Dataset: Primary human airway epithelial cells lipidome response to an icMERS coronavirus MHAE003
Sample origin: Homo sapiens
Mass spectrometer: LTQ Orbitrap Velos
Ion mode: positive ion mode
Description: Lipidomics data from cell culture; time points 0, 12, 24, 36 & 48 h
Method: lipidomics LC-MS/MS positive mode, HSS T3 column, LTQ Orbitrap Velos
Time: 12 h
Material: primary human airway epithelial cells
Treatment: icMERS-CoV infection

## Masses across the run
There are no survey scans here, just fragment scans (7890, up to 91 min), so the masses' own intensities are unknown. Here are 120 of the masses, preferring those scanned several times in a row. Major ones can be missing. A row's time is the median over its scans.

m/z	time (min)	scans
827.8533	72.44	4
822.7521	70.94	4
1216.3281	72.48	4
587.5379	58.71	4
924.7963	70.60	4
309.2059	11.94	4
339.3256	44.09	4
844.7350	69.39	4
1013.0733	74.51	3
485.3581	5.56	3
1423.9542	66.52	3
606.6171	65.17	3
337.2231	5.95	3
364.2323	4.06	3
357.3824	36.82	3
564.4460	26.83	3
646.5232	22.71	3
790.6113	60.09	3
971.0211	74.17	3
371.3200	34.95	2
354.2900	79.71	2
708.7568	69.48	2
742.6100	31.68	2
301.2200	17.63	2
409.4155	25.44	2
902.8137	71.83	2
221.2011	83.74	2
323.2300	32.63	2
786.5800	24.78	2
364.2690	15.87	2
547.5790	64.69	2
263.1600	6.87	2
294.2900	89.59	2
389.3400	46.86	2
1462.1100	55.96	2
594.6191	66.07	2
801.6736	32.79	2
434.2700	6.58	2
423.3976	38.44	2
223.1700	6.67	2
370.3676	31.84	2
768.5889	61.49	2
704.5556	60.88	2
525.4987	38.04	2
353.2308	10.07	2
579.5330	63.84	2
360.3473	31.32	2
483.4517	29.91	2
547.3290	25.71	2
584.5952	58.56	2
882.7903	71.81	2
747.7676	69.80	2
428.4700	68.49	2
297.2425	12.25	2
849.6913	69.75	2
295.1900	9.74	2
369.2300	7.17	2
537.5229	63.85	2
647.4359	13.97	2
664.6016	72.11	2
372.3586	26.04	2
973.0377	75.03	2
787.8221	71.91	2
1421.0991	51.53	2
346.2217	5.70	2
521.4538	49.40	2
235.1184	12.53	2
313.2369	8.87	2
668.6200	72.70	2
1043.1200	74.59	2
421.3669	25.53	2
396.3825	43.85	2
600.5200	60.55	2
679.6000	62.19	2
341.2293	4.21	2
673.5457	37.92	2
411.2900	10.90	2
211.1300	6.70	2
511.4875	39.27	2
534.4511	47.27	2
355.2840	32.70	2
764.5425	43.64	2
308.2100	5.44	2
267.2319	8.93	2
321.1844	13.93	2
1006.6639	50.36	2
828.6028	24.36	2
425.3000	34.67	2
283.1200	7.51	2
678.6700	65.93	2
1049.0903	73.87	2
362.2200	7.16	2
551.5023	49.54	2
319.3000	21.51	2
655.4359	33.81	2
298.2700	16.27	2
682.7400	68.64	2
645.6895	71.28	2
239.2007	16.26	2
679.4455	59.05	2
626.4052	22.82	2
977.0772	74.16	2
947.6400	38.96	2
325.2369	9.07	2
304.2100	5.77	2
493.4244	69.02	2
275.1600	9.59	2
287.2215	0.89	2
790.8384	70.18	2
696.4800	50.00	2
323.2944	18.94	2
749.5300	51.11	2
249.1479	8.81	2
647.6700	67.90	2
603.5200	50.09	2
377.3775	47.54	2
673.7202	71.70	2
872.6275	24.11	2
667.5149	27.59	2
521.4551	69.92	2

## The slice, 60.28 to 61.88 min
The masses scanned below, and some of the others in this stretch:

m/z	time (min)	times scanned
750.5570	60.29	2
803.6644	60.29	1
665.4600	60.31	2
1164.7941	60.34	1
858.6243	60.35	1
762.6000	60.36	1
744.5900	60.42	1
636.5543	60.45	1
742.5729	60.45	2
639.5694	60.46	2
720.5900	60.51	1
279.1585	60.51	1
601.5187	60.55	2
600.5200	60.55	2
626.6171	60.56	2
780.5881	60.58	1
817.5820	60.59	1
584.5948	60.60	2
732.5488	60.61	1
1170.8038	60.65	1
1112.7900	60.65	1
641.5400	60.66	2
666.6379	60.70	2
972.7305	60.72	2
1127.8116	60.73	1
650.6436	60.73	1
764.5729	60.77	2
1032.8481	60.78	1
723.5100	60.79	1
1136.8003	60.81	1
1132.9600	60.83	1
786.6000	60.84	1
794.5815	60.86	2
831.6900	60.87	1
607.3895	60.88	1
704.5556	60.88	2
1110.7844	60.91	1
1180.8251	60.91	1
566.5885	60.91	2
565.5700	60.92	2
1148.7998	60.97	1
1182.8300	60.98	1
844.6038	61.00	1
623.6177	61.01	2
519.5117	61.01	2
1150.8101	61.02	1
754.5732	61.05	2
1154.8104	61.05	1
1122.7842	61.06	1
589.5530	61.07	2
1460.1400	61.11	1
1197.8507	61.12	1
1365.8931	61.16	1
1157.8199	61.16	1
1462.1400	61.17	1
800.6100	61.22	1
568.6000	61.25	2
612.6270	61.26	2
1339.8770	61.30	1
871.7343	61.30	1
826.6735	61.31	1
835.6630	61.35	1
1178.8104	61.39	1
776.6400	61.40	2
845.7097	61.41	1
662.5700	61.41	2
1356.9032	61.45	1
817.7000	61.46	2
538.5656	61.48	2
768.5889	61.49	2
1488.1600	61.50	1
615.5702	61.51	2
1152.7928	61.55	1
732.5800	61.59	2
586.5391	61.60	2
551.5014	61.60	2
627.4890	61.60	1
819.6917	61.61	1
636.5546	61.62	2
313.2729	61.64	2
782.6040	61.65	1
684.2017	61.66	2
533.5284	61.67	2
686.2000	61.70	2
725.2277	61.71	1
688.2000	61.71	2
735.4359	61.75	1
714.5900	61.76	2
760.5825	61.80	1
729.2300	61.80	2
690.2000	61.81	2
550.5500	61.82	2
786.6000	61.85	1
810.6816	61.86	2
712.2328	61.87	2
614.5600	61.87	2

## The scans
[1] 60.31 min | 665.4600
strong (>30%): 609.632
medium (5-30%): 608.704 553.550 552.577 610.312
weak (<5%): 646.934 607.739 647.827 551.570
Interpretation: Best ion formula, uncertain: C42H64O4P+. The selected precursor is its M+2 isotope peak.

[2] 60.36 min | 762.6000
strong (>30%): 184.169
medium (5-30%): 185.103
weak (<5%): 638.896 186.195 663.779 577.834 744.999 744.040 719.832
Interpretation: A weak lead: PE 37:0, C42H84NO8P, [M+H]+.

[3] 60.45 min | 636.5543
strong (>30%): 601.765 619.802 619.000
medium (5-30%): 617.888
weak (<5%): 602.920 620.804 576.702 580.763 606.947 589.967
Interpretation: Reads as inorganic or metal-containing ion.

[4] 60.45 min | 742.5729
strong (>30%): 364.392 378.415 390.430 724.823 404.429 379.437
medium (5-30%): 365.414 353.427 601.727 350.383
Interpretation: Best ion formula, uncertain: C42H81NO7P+. Much of the strong signal is not assigned to this ion.

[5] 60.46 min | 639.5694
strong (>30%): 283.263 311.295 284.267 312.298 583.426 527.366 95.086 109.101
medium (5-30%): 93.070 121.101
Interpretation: Reads as inorganic or metal-containing ion. A better scan would help confirm this.

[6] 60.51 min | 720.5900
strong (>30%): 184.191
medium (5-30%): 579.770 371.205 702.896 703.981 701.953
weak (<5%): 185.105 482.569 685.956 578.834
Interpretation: Best ion formula, uncertain: C40H83NO7P+. A better scan would help confirm this. Much of the strong signal is not assigned to this ion.

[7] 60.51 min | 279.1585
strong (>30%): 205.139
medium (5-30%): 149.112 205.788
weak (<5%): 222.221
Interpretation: Composition C16H23O4+; not identified further. A better scan would help confirm this. Much of the strong signal is not assigned to this ion.

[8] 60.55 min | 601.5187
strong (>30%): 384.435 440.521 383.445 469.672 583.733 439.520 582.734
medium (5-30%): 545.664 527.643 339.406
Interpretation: Best ion formula, uncertain: C39H69O4+. A better scan would help confirm this. Much of the strong signal is not assigned to this ion.

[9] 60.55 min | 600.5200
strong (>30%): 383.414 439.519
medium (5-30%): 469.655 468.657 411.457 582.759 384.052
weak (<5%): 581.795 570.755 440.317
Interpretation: Composition C35H70NO6+; not identified further. A better scan would help confirm this. Much of the strong signal is not assigned to this ion.

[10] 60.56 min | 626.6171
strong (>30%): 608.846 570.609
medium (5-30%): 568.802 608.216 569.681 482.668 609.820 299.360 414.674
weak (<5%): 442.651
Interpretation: Reads as inorganic or metal-containing ion.

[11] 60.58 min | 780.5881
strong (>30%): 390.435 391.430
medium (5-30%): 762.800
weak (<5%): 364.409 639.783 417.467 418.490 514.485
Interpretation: Best ion formula, uncertain: C45H83NO7P+. Much of the strong signal is not assigned to this ion.

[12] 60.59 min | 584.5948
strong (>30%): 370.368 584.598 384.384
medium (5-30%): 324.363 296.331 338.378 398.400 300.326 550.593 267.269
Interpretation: Fragments: 384.384 C24H50NO2+, 370.368 C23H48NO2+, 324.363 C22H46N+, 296.331 C20H42N+. Best ion formula, uncertain: C37H78NO3+.

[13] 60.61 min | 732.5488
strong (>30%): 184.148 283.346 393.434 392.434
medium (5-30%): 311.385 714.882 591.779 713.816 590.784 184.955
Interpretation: Best ion formula, uncertain: C40H79NO8P+. A better scan would help confirm this. Much of the strong signal is not assigned to this ion.

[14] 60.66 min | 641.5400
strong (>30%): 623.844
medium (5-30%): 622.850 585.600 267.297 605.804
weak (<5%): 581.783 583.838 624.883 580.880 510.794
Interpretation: Reads as inorganic or metal-containing ion.

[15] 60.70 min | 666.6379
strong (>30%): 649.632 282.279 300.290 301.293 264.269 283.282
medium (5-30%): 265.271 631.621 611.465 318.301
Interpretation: Composition C42H84NO4+; not identified further.

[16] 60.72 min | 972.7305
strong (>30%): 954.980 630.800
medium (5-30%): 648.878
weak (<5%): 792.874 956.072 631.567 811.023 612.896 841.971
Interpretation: Best ion formula, uncertain: C54H102NO13+. A better scan would help confirm this. Much of the strong signal is not assigned to this ion.

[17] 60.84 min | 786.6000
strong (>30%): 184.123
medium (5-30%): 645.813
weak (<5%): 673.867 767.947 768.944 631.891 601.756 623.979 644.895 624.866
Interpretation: Best ion formula, uncertain: C44H85NO8P+.

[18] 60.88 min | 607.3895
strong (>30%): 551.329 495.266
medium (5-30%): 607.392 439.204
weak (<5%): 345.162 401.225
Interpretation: Likely formula C38H55O4P ([M+H]+, ion C38H56O4P+). A better scan would help confirm this.
Ranked candidates for C38H55O4P [M+H]+: 0.11 CC(C)(C)c1ccc(OP(=O)(Oc2ccc(C(C)(C)C)cc2C(C)(C)C)Oc2ccc(C(C)(C)C)cc2C(C)(C)C)cc1 (in silico) | 0.05 (2-tert-butylphenyl) bis(2,4-ditert-butylphenyl) phosphate, CC(C)(C)c1ccc(OP(=O)(Oc2ccccc2C(C)(C)C)Oc2ccc(C(C)(C)C)cc2C(C)(C)C)c(C(C)(C)C)c1 | 0.84 other

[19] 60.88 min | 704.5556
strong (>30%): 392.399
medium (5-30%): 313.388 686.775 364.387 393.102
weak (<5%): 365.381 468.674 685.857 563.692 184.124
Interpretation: Best ion formula, uncertain: C39H79NO7P+. A better scan would help confirm this.

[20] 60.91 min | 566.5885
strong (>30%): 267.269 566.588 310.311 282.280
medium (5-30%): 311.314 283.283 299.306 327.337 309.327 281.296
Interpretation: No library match. Tentative formulas, best first: C37H76NO2+ 0.55. The first would be C37H75NO2 as [M+H]+.

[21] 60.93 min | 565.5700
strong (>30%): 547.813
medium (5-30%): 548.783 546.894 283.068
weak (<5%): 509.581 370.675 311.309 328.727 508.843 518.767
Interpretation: Reads as inorganic or metal-containing ion.

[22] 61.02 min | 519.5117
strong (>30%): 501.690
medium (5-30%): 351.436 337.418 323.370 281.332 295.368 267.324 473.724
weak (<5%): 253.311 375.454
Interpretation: Best ion formula, uncertain: C35H67O2+. A better scan would help confirm this. Much of the strong signal is not assigned to this ion.

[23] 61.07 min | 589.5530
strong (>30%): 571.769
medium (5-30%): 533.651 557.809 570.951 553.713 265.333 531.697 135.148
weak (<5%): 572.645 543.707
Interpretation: Reads as inorganic or metal-containing ion.

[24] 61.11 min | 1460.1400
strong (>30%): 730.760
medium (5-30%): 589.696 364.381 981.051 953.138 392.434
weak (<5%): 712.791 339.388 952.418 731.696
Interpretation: Composition C82H161N2O14P2+; not identified further. Another ion of the same compound would help confirm this. Much of the strong signal is not assigned to this ion.

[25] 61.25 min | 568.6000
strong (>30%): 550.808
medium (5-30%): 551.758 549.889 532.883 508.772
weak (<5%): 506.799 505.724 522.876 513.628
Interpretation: Reads as inorganic or metal-containing ion.

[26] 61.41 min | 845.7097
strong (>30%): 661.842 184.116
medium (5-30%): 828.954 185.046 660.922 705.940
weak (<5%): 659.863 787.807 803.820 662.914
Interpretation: Best ion formula, uncertain: C48H98N2O7P+. Much of the strong signal is not assigned to this ion.

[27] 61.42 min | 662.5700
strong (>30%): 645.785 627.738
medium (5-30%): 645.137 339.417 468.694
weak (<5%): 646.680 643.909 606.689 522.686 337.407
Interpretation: Reads as inorganic or metal-containing ion.

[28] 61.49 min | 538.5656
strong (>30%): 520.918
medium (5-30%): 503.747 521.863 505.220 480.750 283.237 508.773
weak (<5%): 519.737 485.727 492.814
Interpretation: Reads as inorganic or metal-containing ion.

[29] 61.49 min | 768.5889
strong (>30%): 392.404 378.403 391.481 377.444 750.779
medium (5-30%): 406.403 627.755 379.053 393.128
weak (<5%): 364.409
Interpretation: Best ion formula, uncertain: C44H83NO7P+. Much of the strong signal is not assigned to this ion.

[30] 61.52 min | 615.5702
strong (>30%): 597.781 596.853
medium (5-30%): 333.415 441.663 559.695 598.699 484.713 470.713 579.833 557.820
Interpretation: Reads as inorganic or metal-containing ion.

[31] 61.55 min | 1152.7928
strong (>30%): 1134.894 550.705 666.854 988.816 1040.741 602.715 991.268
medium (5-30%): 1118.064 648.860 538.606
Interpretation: Best ion formula, uncertain: C60H114NO19+. Another ion of the same compound would help confirm this. Much of the strong signal is not assigned to this ion.

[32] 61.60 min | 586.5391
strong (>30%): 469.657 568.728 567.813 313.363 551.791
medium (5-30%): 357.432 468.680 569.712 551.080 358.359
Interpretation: Best ion formula, uncertain: C35H72NO5+. A better scan would help confirm this. Much of the strong signal is not assigned to this ion.

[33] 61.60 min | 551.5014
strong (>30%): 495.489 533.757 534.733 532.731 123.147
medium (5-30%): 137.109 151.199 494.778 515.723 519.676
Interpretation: Best ion formula, uncertain: C35H67O4+. A better scan would help confirm this.

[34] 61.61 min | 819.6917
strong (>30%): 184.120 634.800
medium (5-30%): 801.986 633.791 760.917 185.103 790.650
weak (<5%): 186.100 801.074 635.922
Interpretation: Best ion formula, uncertain: C46H96N2O7P+. A better scan would help confirm this.

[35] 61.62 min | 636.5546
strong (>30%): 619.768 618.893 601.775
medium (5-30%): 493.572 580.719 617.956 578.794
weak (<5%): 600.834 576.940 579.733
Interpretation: Best ion formula, uncertain: C39H74NO5+. A better scan would help confirm this.

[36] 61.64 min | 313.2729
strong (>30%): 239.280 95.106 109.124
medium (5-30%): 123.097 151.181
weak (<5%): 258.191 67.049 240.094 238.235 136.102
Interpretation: Composition C19H37O3+; not identified further. A better scan would help confirm this. Much of the strong signal is not assigned to this ion.

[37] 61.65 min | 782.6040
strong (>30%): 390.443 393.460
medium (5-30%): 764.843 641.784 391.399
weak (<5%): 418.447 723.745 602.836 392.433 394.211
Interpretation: Best ion formula, uncertain: C45H85NO7P+. A better scan would help confirm this. Much of the strong signal is not assigned to this ion.

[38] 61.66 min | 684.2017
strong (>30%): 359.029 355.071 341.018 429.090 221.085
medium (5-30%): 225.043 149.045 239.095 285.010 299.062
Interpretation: Reads as siloxane background ion.

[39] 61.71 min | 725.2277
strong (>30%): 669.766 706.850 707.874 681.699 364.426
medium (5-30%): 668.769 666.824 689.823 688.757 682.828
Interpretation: Best ion formula, uncertain: C33H41O18+. Much of the strong signal is not assigned to this ion.

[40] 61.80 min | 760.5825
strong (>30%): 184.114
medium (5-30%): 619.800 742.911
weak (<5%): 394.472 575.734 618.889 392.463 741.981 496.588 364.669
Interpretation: Best ion formula, uncertain: C42H83NO8P+. A better scan would help confirm this. Much of the strong signal is not assigned to this ion.

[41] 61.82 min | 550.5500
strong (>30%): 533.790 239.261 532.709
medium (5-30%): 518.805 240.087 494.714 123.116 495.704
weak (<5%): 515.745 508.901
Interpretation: Reads as inorganic or metal-containing ion.

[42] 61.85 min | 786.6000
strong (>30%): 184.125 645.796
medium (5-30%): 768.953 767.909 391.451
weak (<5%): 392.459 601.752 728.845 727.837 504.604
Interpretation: Best ion formula, uncertain: C44H85NO8P+.

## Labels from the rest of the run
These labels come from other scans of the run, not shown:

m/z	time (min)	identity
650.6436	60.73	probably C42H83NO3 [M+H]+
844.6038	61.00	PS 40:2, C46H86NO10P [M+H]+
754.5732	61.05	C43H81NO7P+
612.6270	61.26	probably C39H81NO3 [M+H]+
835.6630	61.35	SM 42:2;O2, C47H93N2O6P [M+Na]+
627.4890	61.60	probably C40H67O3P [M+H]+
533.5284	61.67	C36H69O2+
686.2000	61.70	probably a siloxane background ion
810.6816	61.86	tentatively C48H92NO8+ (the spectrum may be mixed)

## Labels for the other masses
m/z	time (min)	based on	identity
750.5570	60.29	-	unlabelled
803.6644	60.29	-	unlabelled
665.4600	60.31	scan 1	perhaps an isotope peak of C42H64O4P+
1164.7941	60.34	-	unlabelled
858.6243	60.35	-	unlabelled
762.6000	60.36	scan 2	tentatively PE 37:0, C42H84NO8P [M+H]+
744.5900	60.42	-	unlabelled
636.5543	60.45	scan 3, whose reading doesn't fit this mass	unlabelled
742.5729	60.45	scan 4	tentatively C42H81NO7P+ (the spectrum may be mixed)
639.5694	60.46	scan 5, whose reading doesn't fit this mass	unlabelled
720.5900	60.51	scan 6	tentatively C40H83NO7P+ (the spectrum may be mixed)
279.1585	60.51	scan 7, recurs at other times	probably C16H23O4+ (the spectrum may be mixed) (perhaps background, or a peak's tail)
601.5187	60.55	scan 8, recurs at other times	tentatively C39H69O4+ (the spectrum may be mixed) (perhaps background, or a peak's tail)
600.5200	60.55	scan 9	probably C35H70NO6+ (the spectrum may be mixed)
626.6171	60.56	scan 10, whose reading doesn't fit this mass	unlabelled
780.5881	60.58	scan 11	tentatively C45H83NO7P+ (the spectrum may be mixed)
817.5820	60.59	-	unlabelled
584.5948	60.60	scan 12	tentatively C37H78NO3+
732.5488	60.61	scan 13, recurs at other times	tentatively C40H79NO8P+ (the spectrum may be mixed) (perhaps background, or a peak's tail)
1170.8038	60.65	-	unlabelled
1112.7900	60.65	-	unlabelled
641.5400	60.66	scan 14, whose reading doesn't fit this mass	unlabelled
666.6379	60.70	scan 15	probably C42H84NO4+
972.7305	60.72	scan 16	tentatively C54H102NO13+ (the spectrum may be mixed)
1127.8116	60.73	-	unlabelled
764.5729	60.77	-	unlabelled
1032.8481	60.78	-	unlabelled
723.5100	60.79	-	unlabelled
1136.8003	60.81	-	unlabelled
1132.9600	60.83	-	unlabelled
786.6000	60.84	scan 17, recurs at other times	tentatively C44H85NO8P+ (perhaps background, or a peak's tail)
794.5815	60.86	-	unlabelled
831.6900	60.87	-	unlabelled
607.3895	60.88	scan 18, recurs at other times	probably C38H55O4P [M+H]+ (perhaps background, or a peak's tail)
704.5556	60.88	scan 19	tentatively C39H79NO7P+
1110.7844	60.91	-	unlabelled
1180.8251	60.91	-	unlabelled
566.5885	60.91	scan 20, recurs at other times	unlabelled (perhaps background, or a peak's tail)
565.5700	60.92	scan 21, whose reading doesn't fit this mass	unlabelled
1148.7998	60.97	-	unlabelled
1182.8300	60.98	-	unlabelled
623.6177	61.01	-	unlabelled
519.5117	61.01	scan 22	tentatively C35H67O2+ (the spectrum may be mixed)
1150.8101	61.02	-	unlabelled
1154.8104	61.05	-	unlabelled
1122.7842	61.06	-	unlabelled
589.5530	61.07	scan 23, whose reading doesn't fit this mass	unlabelled
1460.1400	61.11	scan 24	probably C82H161N2O14P2+ (the spectrum may be mixed)
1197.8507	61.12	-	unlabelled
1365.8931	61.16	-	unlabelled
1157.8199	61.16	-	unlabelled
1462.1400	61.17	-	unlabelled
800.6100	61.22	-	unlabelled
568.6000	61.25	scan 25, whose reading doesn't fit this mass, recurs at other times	unlabelled (perhaps background, or a peak's tail)
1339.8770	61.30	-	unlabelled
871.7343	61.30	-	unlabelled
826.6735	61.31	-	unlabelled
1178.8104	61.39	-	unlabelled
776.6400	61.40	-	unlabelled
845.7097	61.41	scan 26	tentatively C48H98N2O7P+ (the spectrum may be mixed)
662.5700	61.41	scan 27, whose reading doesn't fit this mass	unlabelled
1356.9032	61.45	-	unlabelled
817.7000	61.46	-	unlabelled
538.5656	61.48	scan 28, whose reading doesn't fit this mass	unlabelled
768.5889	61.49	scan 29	tentatively C44H83NO7P+ (the spectrum may be mixed)
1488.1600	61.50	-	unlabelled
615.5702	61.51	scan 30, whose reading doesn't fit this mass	unlabelled
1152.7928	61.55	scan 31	tentatively C60H114NO19+ (the spectrum may be mixed)
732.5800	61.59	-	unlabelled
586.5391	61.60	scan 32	tentatively C35H72NO5+ (the spectrum may be mixed)
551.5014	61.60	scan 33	tentatively C35H67O4+
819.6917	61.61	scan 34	tentatively C46H96N2O7P+
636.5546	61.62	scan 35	tentatively C39H74NO5+
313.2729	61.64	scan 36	probably C19H37O3+ (the spectrum may be mixed)
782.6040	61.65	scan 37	tentatively C45H85NO7P+ (the spectrum may be mixed)
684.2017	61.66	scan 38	probably a siloxane background ion
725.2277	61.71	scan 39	tentatively C33H41O18+ (the spectrum may be mixed)
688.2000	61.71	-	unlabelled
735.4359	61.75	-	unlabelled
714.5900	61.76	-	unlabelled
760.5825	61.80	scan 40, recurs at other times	tentatively C42H83NO8P+ (the spectrum may be mixed) (perhaps background, or a peak's tail)
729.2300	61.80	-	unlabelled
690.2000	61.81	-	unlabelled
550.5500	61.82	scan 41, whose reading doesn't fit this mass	unlabelled
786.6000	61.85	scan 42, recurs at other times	tentatively C44H85NO8P+ (perhaps background, or a peak's tail)
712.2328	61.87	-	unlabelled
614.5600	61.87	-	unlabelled